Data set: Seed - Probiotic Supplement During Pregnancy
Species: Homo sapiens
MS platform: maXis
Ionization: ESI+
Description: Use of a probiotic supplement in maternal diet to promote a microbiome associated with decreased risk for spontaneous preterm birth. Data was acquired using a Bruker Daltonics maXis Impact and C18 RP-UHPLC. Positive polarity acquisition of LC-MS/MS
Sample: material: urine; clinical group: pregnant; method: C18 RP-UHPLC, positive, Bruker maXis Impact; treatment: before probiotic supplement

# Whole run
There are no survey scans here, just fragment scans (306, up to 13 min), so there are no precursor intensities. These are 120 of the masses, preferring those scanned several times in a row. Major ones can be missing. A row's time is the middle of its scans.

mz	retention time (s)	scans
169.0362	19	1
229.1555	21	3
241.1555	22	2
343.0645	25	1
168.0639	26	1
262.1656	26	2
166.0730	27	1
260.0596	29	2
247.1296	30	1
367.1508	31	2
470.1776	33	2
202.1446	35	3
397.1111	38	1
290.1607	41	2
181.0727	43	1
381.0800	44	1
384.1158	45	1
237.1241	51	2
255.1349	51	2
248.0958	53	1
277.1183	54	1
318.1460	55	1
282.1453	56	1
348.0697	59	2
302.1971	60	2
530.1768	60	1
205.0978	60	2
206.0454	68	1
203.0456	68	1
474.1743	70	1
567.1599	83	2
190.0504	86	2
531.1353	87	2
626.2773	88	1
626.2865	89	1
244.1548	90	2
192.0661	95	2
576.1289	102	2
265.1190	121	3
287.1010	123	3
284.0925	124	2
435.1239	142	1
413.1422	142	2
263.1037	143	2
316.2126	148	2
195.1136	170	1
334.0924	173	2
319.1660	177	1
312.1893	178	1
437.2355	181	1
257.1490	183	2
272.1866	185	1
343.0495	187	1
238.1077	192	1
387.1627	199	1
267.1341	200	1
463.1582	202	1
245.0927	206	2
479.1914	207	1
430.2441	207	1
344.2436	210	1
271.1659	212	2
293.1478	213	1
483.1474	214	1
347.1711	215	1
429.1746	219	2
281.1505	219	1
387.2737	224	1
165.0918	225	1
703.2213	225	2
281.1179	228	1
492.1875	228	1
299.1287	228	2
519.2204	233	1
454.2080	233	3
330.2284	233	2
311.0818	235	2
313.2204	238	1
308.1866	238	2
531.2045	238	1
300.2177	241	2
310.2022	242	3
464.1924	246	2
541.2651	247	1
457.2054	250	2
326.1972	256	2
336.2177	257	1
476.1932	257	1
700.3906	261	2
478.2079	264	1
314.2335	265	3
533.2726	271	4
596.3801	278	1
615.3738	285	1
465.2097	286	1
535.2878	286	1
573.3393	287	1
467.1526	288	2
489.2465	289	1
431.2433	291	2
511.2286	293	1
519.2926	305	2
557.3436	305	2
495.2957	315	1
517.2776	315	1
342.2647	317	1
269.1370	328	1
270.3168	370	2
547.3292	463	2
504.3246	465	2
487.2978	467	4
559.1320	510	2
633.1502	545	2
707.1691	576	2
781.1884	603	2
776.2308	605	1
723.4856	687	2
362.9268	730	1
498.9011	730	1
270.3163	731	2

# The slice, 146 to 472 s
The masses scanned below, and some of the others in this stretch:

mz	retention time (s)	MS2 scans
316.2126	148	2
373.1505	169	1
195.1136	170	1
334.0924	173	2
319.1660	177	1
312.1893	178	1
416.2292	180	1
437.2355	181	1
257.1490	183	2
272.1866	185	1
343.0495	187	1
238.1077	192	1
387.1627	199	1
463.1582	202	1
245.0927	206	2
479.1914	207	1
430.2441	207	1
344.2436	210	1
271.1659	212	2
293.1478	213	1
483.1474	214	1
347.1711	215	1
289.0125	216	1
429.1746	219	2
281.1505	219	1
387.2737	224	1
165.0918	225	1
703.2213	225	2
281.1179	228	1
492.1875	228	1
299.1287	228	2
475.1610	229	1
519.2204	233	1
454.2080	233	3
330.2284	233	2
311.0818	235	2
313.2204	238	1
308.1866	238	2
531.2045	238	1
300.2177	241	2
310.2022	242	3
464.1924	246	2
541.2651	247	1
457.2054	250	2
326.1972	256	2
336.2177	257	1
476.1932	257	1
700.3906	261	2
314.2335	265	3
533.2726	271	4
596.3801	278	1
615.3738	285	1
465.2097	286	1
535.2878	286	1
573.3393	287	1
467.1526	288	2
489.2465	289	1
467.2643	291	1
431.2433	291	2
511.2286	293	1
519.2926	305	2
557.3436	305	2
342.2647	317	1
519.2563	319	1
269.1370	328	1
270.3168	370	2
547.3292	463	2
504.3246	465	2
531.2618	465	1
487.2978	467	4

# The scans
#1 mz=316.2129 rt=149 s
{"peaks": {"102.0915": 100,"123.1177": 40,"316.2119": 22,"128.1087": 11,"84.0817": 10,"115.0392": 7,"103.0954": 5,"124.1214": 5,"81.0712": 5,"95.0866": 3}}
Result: Ion C16H30NO5+, likely [M+H]+ of C16H29NO5; structure open. (p = 0.90). Likely class: Fatty Acyls.
Fragment ions: 316.2119 = C16H30NO5+ precursor | 123.1177 = C9H15+ | 115.0392 = C5H7O3+ | 102.0915 = C5H12NO+ | 84.0817 = C5H10N+
Ranked candidates for C16H29NO5 [M+H]+: COC(=O)CCC(=O)OCCN1C(C)(C)CC(O)CC1(C)C: 11% | CC1(C)CC(OC(=O)CCCC(=O)O)CC(C)(C)N1CCO (in silico): 3% | COC(=O)CCC(=O)OC1CC(C)(C)N(CCO)C(C)(C)C1 (in silico): 3% | none of these: 83%

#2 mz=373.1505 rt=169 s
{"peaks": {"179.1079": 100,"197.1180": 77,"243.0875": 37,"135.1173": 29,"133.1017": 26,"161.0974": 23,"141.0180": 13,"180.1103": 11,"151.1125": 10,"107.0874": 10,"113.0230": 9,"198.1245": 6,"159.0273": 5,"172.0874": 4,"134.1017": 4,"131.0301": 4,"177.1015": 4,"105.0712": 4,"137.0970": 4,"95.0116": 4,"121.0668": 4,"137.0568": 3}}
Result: Ion C17H25O9+, likely [M+H]+ of C17H24O9; structure open. (p = 0.98).
Fragment ions: 243.0875 = C11H15O6+ | 197.1180 = C11H17O3+ | 179.1079 = C11H15O2+ | 161.0974 = C11H13O+ | 151.1125 = C10H15O+ | 141.0180 = C6H5O4+ | 135.1173 = C10H15+ | 133.1017 = C10H13+ | 113.0230 = C5H5O3+
Ranked candidates for C17H24O9 [M+H]+: CC1(C)CC(OC2OC(C(=O)O)C(O)C(O)C2O)CC2(C)OC(=O)C=C12 (in silico): 16% | none of these: 84%

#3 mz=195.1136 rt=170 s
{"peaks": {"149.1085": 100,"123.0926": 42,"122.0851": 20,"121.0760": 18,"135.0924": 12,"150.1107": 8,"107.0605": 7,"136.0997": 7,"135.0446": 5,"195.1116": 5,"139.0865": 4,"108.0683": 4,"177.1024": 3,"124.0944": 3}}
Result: Ion C10H15N2O2+, likely [M+H]+ of C10H14N2O2; structure open. (p = 0.96). Likely class: Diazines.
Fragment ions: 195.1116 = C10H15N2O2+ precursor | 149.1085 = C9H13N2+ | 139.0865 = C7H11N2O+ | 135.0924 = C8H11N2+ | 135.0446 = C8H7O2+ | 123.0926 = C7H11N2+ | 122.0851 = C7H10N2+• | 121.0760 = C7H9N2+ | 107.0605 = C6H7N2+
Ranked candidates for C10H14N2O2 [M+H]+: 4-(5,6-dimethylpyrazin-2-yl)butanoic acid, Cc1ncc(CCCC(=O)O)nc1C: 10% | Cc1cnc(C)c(CCCC(=O)O)n1 (in silico): 7% | Cc1cnc(CCCC(=O)O)c(C)n1 (in silico): 4% | none of these: 79%

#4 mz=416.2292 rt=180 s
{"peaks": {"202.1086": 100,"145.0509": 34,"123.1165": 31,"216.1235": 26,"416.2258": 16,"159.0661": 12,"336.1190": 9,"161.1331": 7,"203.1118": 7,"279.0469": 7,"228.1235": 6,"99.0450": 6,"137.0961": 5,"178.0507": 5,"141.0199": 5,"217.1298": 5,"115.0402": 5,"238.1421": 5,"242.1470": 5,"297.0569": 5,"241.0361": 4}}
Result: Ion C20H34NO8+, likely [M+H]+ of C20H33NO8; structure open. (p = 0.91).
Fragment ions: 416.2258 = C20H34NO8+ precursor | 228.1235 = C11H18NO4+ | 216.1235 = C10H18NO4+ | 202.1086 = C9H16NO4+ | 178.0507 = C9H8NO3+ | 161.1331 = C12H17+ | 159.0661 = C7H11O4+ | 145.0509 = C6H9O4+ | 137.0961 = C9H13O+ | 123.1165 = C9H15+ | 115.0402 = C5H7O3+ | 99.0450 = C5H7O2+
Ranked candidates for C20H33NO8 [M+H]+: COC(=O)CCC(=O)OC1CC(C)(C)N(CCOC(=O)CCC(=O)O)C(C)(C)C1 (in silico): 21% | none of these: 79%

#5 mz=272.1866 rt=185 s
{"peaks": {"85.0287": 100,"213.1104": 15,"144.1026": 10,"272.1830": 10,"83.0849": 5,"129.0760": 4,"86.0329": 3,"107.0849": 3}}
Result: Ion formula C14H26NO4+; adduct and structure open. (p = 1.00). Likely class: Fatty Acyls.
Fragment ions: 144.1026 = C7H14NO2+ | 85.0287 = C4H5O2+ | 83.0849 = C6H11+

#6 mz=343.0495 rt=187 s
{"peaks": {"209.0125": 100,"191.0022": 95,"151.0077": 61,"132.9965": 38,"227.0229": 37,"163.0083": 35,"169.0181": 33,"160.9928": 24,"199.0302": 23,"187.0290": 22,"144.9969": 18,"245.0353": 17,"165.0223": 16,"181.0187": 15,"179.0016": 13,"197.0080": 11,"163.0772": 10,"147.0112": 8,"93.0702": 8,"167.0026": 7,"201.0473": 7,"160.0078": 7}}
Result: Reads as calcium adduct ion (CaC13H18NO5Cl+). (p = 0.53)

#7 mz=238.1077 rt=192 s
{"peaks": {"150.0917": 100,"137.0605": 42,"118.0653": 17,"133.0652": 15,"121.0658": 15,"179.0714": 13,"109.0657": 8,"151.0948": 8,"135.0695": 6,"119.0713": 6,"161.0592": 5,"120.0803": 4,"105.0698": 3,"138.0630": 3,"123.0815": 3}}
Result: Ion C12H16NO4+, likely [M+H]+ of C12H15NO4; structure open. (p = 1.00). Likely class: Carboxylic acids and derivatives.
Fragment ions: 179.0714 = C10H11O3+ | 150.0917 = C9H12NO+ | 137.0605 = C8H9O2+ | 133.0652 = C9H9O+ | 121.0658 = C8H9O+ | 118.0653 = C8H8N+ | 109.0657 = C7H9O+

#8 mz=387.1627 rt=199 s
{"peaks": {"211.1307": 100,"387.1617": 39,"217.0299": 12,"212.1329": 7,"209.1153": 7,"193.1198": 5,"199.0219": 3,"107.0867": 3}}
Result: Ion C16H28NaO9+, likely [M+Na]+ of C16H28O9; structure open. (p = 0.98).
Fragment ions: 387.1617 = C16H28NaO9+ precursor | 211.1307 = C10H20NaO3+ | 209.1153 = C10H18NaO3+ | 193.1198 = C10H18NaO2+

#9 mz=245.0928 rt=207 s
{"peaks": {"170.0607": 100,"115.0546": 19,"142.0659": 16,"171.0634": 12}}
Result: Ion C13H13N2O3+, likely [M+H]+ of C13H12N2O3; structure open. (p = 1.00). Likely class: Carboxylic acids and derivatives.
Fragment ions: 170.0607 = C11H8NO+ | 142.0659 = C10H8N+ | 115.0546 = C9H7+

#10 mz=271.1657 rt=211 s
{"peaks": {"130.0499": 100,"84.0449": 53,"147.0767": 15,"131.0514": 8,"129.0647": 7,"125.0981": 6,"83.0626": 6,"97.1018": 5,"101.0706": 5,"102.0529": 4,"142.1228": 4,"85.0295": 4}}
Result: Ion C13H23N2O4+, likely [M+H]+ of C13H22N2O4; structure open. (p = 0.94). Likely class: Carboxylic acids and derivatives.
Fragment ions: 147.0767 = C5H11N2O3+ | 142.1228 = C8H16NO+ | 130.0499 = C5H8NO3+ | 101.0706 = C4H9N2O+ | 97.1018 = C7H13+ | 85.0295 = C4H5O2+ | 84.0449 = C4H6NO+

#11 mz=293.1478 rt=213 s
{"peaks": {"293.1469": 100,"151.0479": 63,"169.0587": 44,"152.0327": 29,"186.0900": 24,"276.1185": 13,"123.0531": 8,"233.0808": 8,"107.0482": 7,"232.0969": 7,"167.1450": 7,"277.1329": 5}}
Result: Comes out with scan 10, and together they fit one molecule, C13H22N2O4, as [M+H]+ there and [M+Na]+ here. Tentatively the lipid FA 8:1 amide of glutamine (C13H22N2O4, [M+Na]+). (p = 0.55).
Fragment ions: 293.1469 = C13H22N2NaO4+ precursor | 186.0900 = C10H13NNaO+ | 169.0587 = C5H10N2NaO3+ | 152.0327 = C5H7NNaO3+ | 151.0479 = C5H8N2NaO2+ | 123.0531 = C4H8N2NaO+

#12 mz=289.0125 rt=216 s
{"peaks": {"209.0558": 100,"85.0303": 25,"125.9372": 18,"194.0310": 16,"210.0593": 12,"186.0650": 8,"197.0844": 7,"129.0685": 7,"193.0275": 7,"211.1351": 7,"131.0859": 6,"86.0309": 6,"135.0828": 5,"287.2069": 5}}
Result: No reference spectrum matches. No confident formula. Losses from the precursor: SO3 to 209.0558.

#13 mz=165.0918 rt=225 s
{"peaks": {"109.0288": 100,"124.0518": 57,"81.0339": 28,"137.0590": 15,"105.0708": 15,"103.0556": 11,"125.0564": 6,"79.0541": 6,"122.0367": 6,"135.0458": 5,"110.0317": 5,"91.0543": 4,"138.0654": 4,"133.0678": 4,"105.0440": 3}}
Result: Ion formula C10H13O2+; adduct and structure open. (p = 1.00). Likely class: Phenols.
Fragment ions: 124.0518 = C7H8O2+• | 109.0288 = C6H5O2+ | 105.0708 = C8H9+ | 103.0556 = C8H7+ | 91.0543 = C7H7+ | 81.0339 = C5H5O+ | 79.0541 = C6H7+

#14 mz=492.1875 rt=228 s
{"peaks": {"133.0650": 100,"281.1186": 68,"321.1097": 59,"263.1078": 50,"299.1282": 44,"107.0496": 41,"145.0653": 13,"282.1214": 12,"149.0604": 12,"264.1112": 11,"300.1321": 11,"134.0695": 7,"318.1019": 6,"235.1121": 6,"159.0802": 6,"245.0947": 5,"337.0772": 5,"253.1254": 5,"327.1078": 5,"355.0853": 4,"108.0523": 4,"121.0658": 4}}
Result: Tentatively Enterolactone 3''-glucuronide, O=C1OCC(Cc2cccc(OC3OC(C(=O)O)C(O)C(O)C3O)c2)C1Cc1cccc(O)c1 or a related isomer (C24H26O10, [M+NH4]+). (p = 0.51). Likely class: Lignan glycosides.
Fragment ions: 327.1078 = C15H19O8+ | 299.1282 = C18H19O4+ | 281.1186 = C18H17O3+ | 263.1078 = C18H15O2+ | 235.1121 = C17H15O+ | 159.0802 = C11H11O+ | 149.0604 = C9H9O2+ | 145.0653 = C10H9O+ | 133.0650 = C9H9O+ | 107.0496 = C7H7O+
Ranked candidates for C24H26O10 [M+NH4]+: Enterolactone 3''-glucuronide, O=C1OCC(Cc2cccc(OC3OC(C(=O)O)C(O)C(O)C3O)c2)C1Cc1cccc(O)c1: 26% | Enterolactone 3'-glucuronide, O=C1OCC(Cc2cccc(O)c2)C1Cc1cccc(OC2OC(C(=O)O)C(O)C(O)C2O)c1: 24% | none of these: 50%

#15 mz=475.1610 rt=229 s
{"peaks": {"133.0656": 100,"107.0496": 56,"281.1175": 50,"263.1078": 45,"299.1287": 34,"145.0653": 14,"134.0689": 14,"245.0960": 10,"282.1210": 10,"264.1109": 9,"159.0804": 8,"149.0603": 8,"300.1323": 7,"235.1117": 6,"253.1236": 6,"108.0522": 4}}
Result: Comes out with scan 14, and together they fit one molecule, C24H26O10, as [M+NH4]+ there and [M+H]+ here. That would make the ion C24H27O10+.
Fragment ions: 299.1287 = C18H19O4+ | 281.1175 = C18H17O3+ | 263.1078 = C18H15O2+ | 253.1236 = C17H17O2+ | 245.0960 = C18H13O+ | 235.1117 = C17H15O+ | 159.0804 = C11H11O+ | 149.0603 = C9H9O2+ | 145.0653 = C10H9O+ | 133.0656 = C9H9O+ | 107.0496 = C7H7O+
Ranked candidates for C24H26O10 [M+H]+: Enterolactone 3''-glucuronide, O=C1OCC(Cc2cccc(OC3OC(C(=O)O)C(O)C(O)C3O)c2)C1Cc1cccc(O)c1: 36% | Enterolactone 3'-glucuronide, O=C1OCC(Cc2cccc(O)c2)C1Cc1cccc(OC2OC(C(=O)O)C(O)C(O)C2O)c1: 32% | none of these: 32%

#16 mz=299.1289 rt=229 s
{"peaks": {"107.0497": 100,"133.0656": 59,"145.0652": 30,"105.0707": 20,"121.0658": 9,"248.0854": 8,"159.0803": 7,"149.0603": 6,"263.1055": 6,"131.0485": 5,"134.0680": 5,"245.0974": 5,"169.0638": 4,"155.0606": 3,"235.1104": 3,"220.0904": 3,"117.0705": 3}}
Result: [M+H]+ of C18H18O4. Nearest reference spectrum Enterolactone, O=C1OCC(Cc2cccc(O)c2)C1Cc1cccc(O)c1; the fit is partial, so an isomer is as likely. Class: Lignans, neolignans and related compounds > Furanoid lignans.
Fragment ions: 245.0974 = C18H13O+ | 159.0803 = C11H11O+ | 149.0603 = C9H9O2+ | 145.0652 = C10H9O+ | 133.0656 = C9H9O+ | 121.0658 = C8H9O+ | 107.0497 = C7H7O+ | 105.0707 = C8H9+

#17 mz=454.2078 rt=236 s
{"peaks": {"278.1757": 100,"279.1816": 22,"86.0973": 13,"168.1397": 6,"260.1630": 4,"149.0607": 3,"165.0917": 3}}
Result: Ion C22H32NO9+, likely [M+H]+ of C22H31NO9; structure open. (p = 0.98). Likely class: Organooxygen compounds.
Fragment ions: 278.1757 = C16H24NO3+ | 168.1397 = C10H18NO+ | 86.0973 = C5H12N+
Ranked candidates for C22H31NO9 [M+H]+: O=C(O)C1OC(Oc2cc(CCCCC(=O)N3CCCCC3)ccc2O)C(O)C(O)C1O (in silico): 12% | O=C(O)C1OC(Oc2ccc(CCCCC(=O)N3CCCCC3)cc2O)C(O)C(O)C1O (in silico): 10% | none of these: 78%

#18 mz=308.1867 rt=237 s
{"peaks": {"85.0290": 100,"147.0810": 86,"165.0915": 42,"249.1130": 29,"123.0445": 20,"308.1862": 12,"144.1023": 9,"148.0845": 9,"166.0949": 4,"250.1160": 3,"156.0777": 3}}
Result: Ion formula C17H26NO4+; adduct and structure open. (p = 1.00).
Fragment ions: 308.1862 = C17H26NO4+ precursor | 249.1130 = C14H17O4+ | 165.0915 = C10H13O2+ | 147.0810 = C10H11O+ | 144.1023 = C7H14NO2+ | 123.0445 = C7H7O2+ | 85.0290 = C4H5O2+

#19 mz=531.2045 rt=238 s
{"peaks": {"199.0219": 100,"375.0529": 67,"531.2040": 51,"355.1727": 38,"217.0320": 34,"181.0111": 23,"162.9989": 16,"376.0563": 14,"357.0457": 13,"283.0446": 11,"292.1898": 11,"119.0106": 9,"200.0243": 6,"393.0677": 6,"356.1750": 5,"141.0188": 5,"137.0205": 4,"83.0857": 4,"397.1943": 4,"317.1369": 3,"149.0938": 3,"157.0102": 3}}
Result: Ion C22H36NaO13+, likely [M+Na]+ of C22H36O13; structure open. (p = 0.98).
Fragment ions: 531.2040 = C22H36NaO13+ precursor | 357.0457 = C12H14NaO11+ | 355.1727 = C16H28NaO7+ | 283.0446 = C10H12NaO8+ | 217.0320 = C6H10NaO7+ | 199.0219 = C6H8NaO6+ | 181.0111 = C6H6NaO5+ | 141.0188 = C6H5O4+ | 119.0106 = C5H4NaO2+

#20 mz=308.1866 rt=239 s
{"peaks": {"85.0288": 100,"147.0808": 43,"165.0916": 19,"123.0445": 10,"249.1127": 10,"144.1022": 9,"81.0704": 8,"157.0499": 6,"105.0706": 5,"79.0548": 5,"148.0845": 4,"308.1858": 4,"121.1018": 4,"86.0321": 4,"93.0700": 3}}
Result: Ion formula C17H26NO4+; adduct and structure open. (p = 1.00). Likely class: Fatty Acyls.
Fragment ions: 308.1858 = C17H26NO4+ precursor | 249.1127 = C14H17O4+ | 165.0916 = C10H13O2+ | 157.0499 = C7H9O4+ | 147.0808 = C10H11O+ | 144.1022 = C7H14NO2+ | 123.0445 = C7H7O2+ | 105.0706 = C8H9+ | 85.0288 = C4H5O2+ | 81.0704 = C6H9+ | 79.0548 = C6H7+

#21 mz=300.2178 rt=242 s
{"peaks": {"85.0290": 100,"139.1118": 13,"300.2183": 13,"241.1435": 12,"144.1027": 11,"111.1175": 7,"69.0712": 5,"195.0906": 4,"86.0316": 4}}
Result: CAR 9:1, C16H29NO4, [M+H]+; acylcarnitine by its class-specific fragments.
Fragment ions: 300.2183 = C16H30NO4+ precursor | 241.1435 = C13H21O4+ | 144.1027 = C7H14NO2+ | 139.1118 = C9H15O+ | 111.1175 = C8H15+ | 85.0290 = C4H5O2+ | 69.0712 = C5H9+

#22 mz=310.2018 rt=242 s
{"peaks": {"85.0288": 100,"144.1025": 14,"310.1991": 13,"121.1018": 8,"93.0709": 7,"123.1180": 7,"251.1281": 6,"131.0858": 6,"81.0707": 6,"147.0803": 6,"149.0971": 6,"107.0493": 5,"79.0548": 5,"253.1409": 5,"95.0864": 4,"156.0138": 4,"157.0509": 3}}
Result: Fragments are those of a acylcarnitine. Mass fits CAR 10:3, C17H27NO4, as [M+H]+.
Fragment ions: 310.1991 = C17H28NO4+ precursor | 251.1281 = C14H19O4+ | 149.0971 = C10H13O+ | 147.0803 = C10H11O+ | 144.1025 = C7H14NO2+ | 131.0858 = C10H11+ | 123.1180 = C9H15+ | 121.1018 = C9H13+ | 107.0493 = C7H7O+ | 93.0709 = C7H9+ | 85.0288 = C4H5O2+ | 81.0707 = C6H9+ | 79.0548 = C6H7+

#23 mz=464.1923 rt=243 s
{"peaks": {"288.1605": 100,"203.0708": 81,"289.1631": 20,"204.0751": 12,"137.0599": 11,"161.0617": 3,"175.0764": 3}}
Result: Ion C23H30NO9+, likely [M+H]+ of C23H29NO9; structure open. (p = 0.97). Likely class: Organooxygen compounds.
Fragment ions: 288.1605 = C17H22NO3+ | 203.0708 = C12H11O3+ | 137.0599 = C8H9O2+
Ranked candidates for C23H29NO9 [M+H]+: COc1cc(C=CC=CC(=O)N2CCCCC2)ccc1OC1OC(C(=O)O)C(O)C(O)C1O (in silico): 21% | COc1ccc(C=CC=CC(=O)N2CCCCC2)cc1OC1OC(C(=O)O)C(O)C(O)C1O (in silico): 3% | none of these: 76%

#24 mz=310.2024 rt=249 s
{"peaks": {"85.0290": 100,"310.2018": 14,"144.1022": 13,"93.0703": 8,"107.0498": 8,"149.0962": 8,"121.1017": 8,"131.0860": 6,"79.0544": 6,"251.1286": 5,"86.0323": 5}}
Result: Fragments are those of a acylcarnitine. Mass fits CAR 10:3, C17H27NO4, as [M+H]+.
Fragment ions: 310.2018 = C17H28NO4+ precursor | 251.1286 = C14H19O4+ | 149.0962 = C10H13O+ | 144.1022 = C7H14NO2+ | 131.0860 = C10H11+ | 121.1017 = C9H13+ | 107.0498 = C7H7O+ | 93.0703 = C7H9+ | 85.0290 = C4H5O2+ | 79.0544 = C6H7+

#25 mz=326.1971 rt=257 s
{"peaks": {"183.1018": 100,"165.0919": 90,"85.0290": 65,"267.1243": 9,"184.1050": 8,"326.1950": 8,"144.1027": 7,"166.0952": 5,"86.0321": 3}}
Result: acylcarnitine; CAR 10:3;O; C17H27NO5; [M+H]+. The places of the oxygens and of any double bond are not determined.
Fragment ions: 326.1950 = C17H28NO5+ precursor | 267.1243 = C14H19O5+ | 183.1018 = C10H15O3+ | 165.0919 = C10H13O2+ | 144.1027 = C7H14NO2+ | 85.0290 = C4H5O2+

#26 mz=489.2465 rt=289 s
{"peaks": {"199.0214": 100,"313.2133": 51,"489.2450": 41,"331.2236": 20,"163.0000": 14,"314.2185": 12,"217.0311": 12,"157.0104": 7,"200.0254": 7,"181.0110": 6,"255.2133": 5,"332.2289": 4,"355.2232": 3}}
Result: Likely Androsterone glucuronide, CC12CCC3C(CCC4CC(OC5OC(C(=O)O)C(O)C(O)C5O)CCC43C)C1CCC2=O or a close isomer (C25H38O8, [M+Na]+). (p = 0.87). Likely class: Steroids and steroid derivatives. A better scan would help confirm this.
Fragment ions: 489.2450 = C25H38NaO8+ precursor | 199.0214 = C6H8NaO6+ | 181.0110 = C6H6NaO5+ | 163.0000 = C6H4NaO4+ | 157.0104 = C4H6NaO5+
Ranked candidates for C25H38O8 [M+Na]+: Androsterone glucuronide, CC12CCC3C(CCC4CC(OC5OC(C(=O)O)C(O)C(O)C5O)CCC43C)C1CCC2=O: 41% | 5alpha-dihydrotestosterone 17-O-(beta-glucuronate), CC12CCC(=O)CC1CCC1C2CCC2(C)C(OC3OC(C(=O)O)C(O)C(O)C3O)CCC12: 6% | none of these: 53%

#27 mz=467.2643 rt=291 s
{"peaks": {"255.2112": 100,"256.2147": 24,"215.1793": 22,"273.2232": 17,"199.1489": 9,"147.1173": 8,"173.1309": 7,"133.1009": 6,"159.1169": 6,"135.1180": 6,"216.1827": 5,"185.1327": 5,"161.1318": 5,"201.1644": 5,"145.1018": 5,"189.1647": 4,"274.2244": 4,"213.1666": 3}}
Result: Comes out with scan 26, and the two masses fit one molecule, C25H38O8, as [M+Na]+ there and [M+H]+ here. Tentatively Androsterone glucuronide, CC12CCC3C(CCC4CC(OC5OC(C(=O)O)C(O)C(O)C5O)CCC43C)C1CCC2=O or a related isomer (C25H38O8, [M+H]+). (p = 0.58). Likely class: Steroids and steroid derivatives.
Fragment ions: 273.2232 = C19H29O+ | 255.2112 = C19H27+ | 215.1793 = C16H23+ | 201.1644 = C15H21+ | 199.1489 = C15H19+ | 189.1647 = C14H21+ | 185.1327 = C14H17+ | 159.1169 = C12H15+ | 147.1173 = C11H15+ | 145.1018 = C11H13+ | 135.1180 = C10H15+ | 133.1009 = C10H13+

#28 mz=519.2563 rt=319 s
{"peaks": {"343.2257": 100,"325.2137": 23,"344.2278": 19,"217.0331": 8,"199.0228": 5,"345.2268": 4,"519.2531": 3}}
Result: Ion C26H40NaO9+, likely [M+Na]+ of C26H40O9; structure open. (p = 0.98).
Fragment ions: 519.2531 = C26H40NaO9+ precursor | 343.2257 = C20H32NaO3+ | 325.2137 = C20H30NaO2+ | 217.0331 = C6H10NaO7+ | 199.0228 = C6H8NaO6+

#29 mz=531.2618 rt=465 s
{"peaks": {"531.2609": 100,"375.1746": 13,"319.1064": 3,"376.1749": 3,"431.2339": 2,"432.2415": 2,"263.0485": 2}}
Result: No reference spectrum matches. Tentative formulas, best first: C30H35N4O5+ 0.08.

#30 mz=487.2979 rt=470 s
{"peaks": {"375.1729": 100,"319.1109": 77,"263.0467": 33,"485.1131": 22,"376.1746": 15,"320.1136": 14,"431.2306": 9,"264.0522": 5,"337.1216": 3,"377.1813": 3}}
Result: Tentatively CC(C)(C)c1cc2c(c(C(C)(C)C)c1)OP(=O)(O)Oc1c(cc(C(C)(C)C)cc1C(C)(C)C)C2 (C29H43O4P, [M+H]+). (p = 0.58). Likely class: Organic phosphoric acids and derivatives.
Fragment ions: 375.1729 = C21H28O4P+ | 319.1109 = C17H20O4P+ | 263.0467 = C13H12O4P+
Ranked candidates for C29H43O4P [M+H]+: CC(C)(C)c1cc2c(c(C(C)(C)C)c1)OP(=O)(O)Oc1c(cc(C(C)(C)C)cc1C(C)(C)C)C2: 58% | none of these: 42%

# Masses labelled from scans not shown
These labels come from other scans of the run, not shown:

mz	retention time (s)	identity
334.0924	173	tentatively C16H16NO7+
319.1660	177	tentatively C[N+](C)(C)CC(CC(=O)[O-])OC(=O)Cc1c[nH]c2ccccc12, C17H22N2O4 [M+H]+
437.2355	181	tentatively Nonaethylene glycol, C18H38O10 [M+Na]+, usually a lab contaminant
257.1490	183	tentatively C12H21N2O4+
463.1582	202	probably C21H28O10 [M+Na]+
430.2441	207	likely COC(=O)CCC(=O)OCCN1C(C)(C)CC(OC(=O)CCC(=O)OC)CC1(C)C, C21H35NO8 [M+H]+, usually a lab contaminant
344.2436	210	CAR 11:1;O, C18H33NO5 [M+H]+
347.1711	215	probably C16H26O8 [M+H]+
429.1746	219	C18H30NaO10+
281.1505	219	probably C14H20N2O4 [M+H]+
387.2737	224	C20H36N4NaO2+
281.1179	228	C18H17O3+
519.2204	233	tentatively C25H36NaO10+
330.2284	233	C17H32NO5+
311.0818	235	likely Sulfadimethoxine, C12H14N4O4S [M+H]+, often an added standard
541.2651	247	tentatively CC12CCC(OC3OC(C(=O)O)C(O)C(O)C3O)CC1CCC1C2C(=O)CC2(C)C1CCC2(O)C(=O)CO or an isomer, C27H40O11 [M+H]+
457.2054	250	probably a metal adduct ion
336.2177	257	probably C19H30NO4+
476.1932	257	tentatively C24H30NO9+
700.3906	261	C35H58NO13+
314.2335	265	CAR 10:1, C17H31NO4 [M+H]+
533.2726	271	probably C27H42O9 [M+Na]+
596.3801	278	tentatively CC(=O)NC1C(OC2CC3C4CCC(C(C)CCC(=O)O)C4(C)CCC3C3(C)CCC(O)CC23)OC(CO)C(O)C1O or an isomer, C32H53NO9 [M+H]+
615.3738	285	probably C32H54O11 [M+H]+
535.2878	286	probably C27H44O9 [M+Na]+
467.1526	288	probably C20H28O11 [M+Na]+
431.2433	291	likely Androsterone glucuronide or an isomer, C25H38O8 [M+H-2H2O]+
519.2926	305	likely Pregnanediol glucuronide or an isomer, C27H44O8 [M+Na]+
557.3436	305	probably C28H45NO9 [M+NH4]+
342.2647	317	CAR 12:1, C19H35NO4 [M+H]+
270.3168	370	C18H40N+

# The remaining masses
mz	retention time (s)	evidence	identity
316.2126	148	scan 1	probably C16H29NO5 [M+H]+
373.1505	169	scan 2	probably C17H24O9 [M+H]+
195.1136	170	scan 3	probably C10H14N2O2 [M+H]+
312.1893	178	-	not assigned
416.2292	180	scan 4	probably C20H33NO8 [M+H]+
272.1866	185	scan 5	C14H26NO4+
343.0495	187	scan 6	probably a calcium adduct ion
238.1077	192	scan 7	probably C12H15NO4 [M+H]+
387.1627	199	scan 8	probably C16H28O9 [M+Na]+
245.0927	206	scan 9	probably C13H12N2O3 [M+H]+
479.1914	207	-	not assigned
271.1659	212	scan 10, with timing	probably [M+H]+ of the molecule that gives 293.1478 (tentatively FA 8:1 amide of glutamine)
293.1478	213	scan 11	tentatively FA 8:1 amide of glutamine, C13H22N2O4 [M+Na]+
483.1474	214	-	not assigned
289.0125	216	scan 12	not assigned
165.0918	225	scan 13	C10H13O2+
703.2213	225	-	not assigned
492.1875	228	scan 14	tentatively Enterolactone 3''-glucuronide or an isomer, C24H26O10 [M+NH4]+
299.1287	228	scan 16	tentatively Enterolactone or an isomer, C18H18O4 [M+H]+
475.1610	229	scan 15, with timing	probably [M+H]+ of the molecule that gives 492.1875 (tentatively Enterolactone 3''-glucuronide or an isomer)
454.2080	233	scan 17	probably C22H31NO9 [M+H]+
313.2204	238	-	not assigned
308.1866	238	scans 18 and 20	C17H26NO4+
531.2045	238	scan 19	probably C22H36O13 [M+Na]+
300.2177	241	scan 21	CAR 9:1, C16H29NO4 [M+H]+
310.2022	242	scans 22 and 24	CAR 10:3, C17H27NO4 [M+H]+
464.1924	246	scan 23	probably C23H29NO9 [M+H]+
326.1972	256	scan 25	CAR 10:3;O, C17H27NO5 [M+H]+
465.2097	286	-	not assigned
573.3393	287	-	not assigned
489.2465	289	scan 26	likely Androsterone glucuronide or an isomer, C25H38O8 [M+Na]+
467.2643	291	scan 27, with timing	probably [M+H]+ of the molecule that gives 489.2465 (likely Androsterone glucuronide or an isomer)
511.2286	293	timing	probably [M+2Na-H]+ of the molecule that gives 489.2465 (likely Androsterone glucuronide or an isomer)
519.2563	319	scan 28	probably C26H40O9 [M+Na]+
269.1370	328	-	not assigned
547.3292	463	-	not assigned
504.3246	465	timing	probably [M+NH4]+ of the molecule that gives 487.2978 (C29H43O4P), usually a lab contaminant
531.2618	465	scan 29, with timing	probably [M+2Na-H]+ of the molecule that gives 487.2978 (C29H43O4P), usually a lab contaminant
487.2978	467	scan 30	tentatively CC(C)(C)c1cc2c(c(C(C)(C)C)c1)OP(=O)(O)Oc1c(cc(C(C)(C)C)cc1C(C)(C)C)C2, C29H43O4P [M+H]+, usually a lab contaminant

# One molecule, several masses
- At 213 s, 2 masses probably come from one molecule, tentatively FA 8:1 amide of glutamine (C13H22N2O4): 293.1478 [M+Na]+ and 271.1659 [M+H]+.
- At 228 s, 2 masses probably come from one molecule, tentatively Enterolactone 3''-glucuronide or an isomer (C24H26O10): 492.1875 [M+NH4]+ and 475.1610 [M+H]+.
- At 289 s, 3 masses probably come from one molecule, likely Androsterone glucuronide or an isomer (C25H38O8): 489.2465 [M+Na]+, 467.2643 [M+H]+ and 511.2286 [M+2Na-H]+.
- At 467 s, 3 masses probably come from one molecule, tentatively CC(C)(C)c1cc2c(c(C(C)(C)C)c1)OP(=O)(O)Oc1c(cc(C(C)(C)C)cc1C(C)(C)C)C2 (C29H43O4P), usually a lab contaminant: 487.2978 [M+H]+, 504.3246 [M+NH4]+ and 531.2618 [M+2Na-H]+.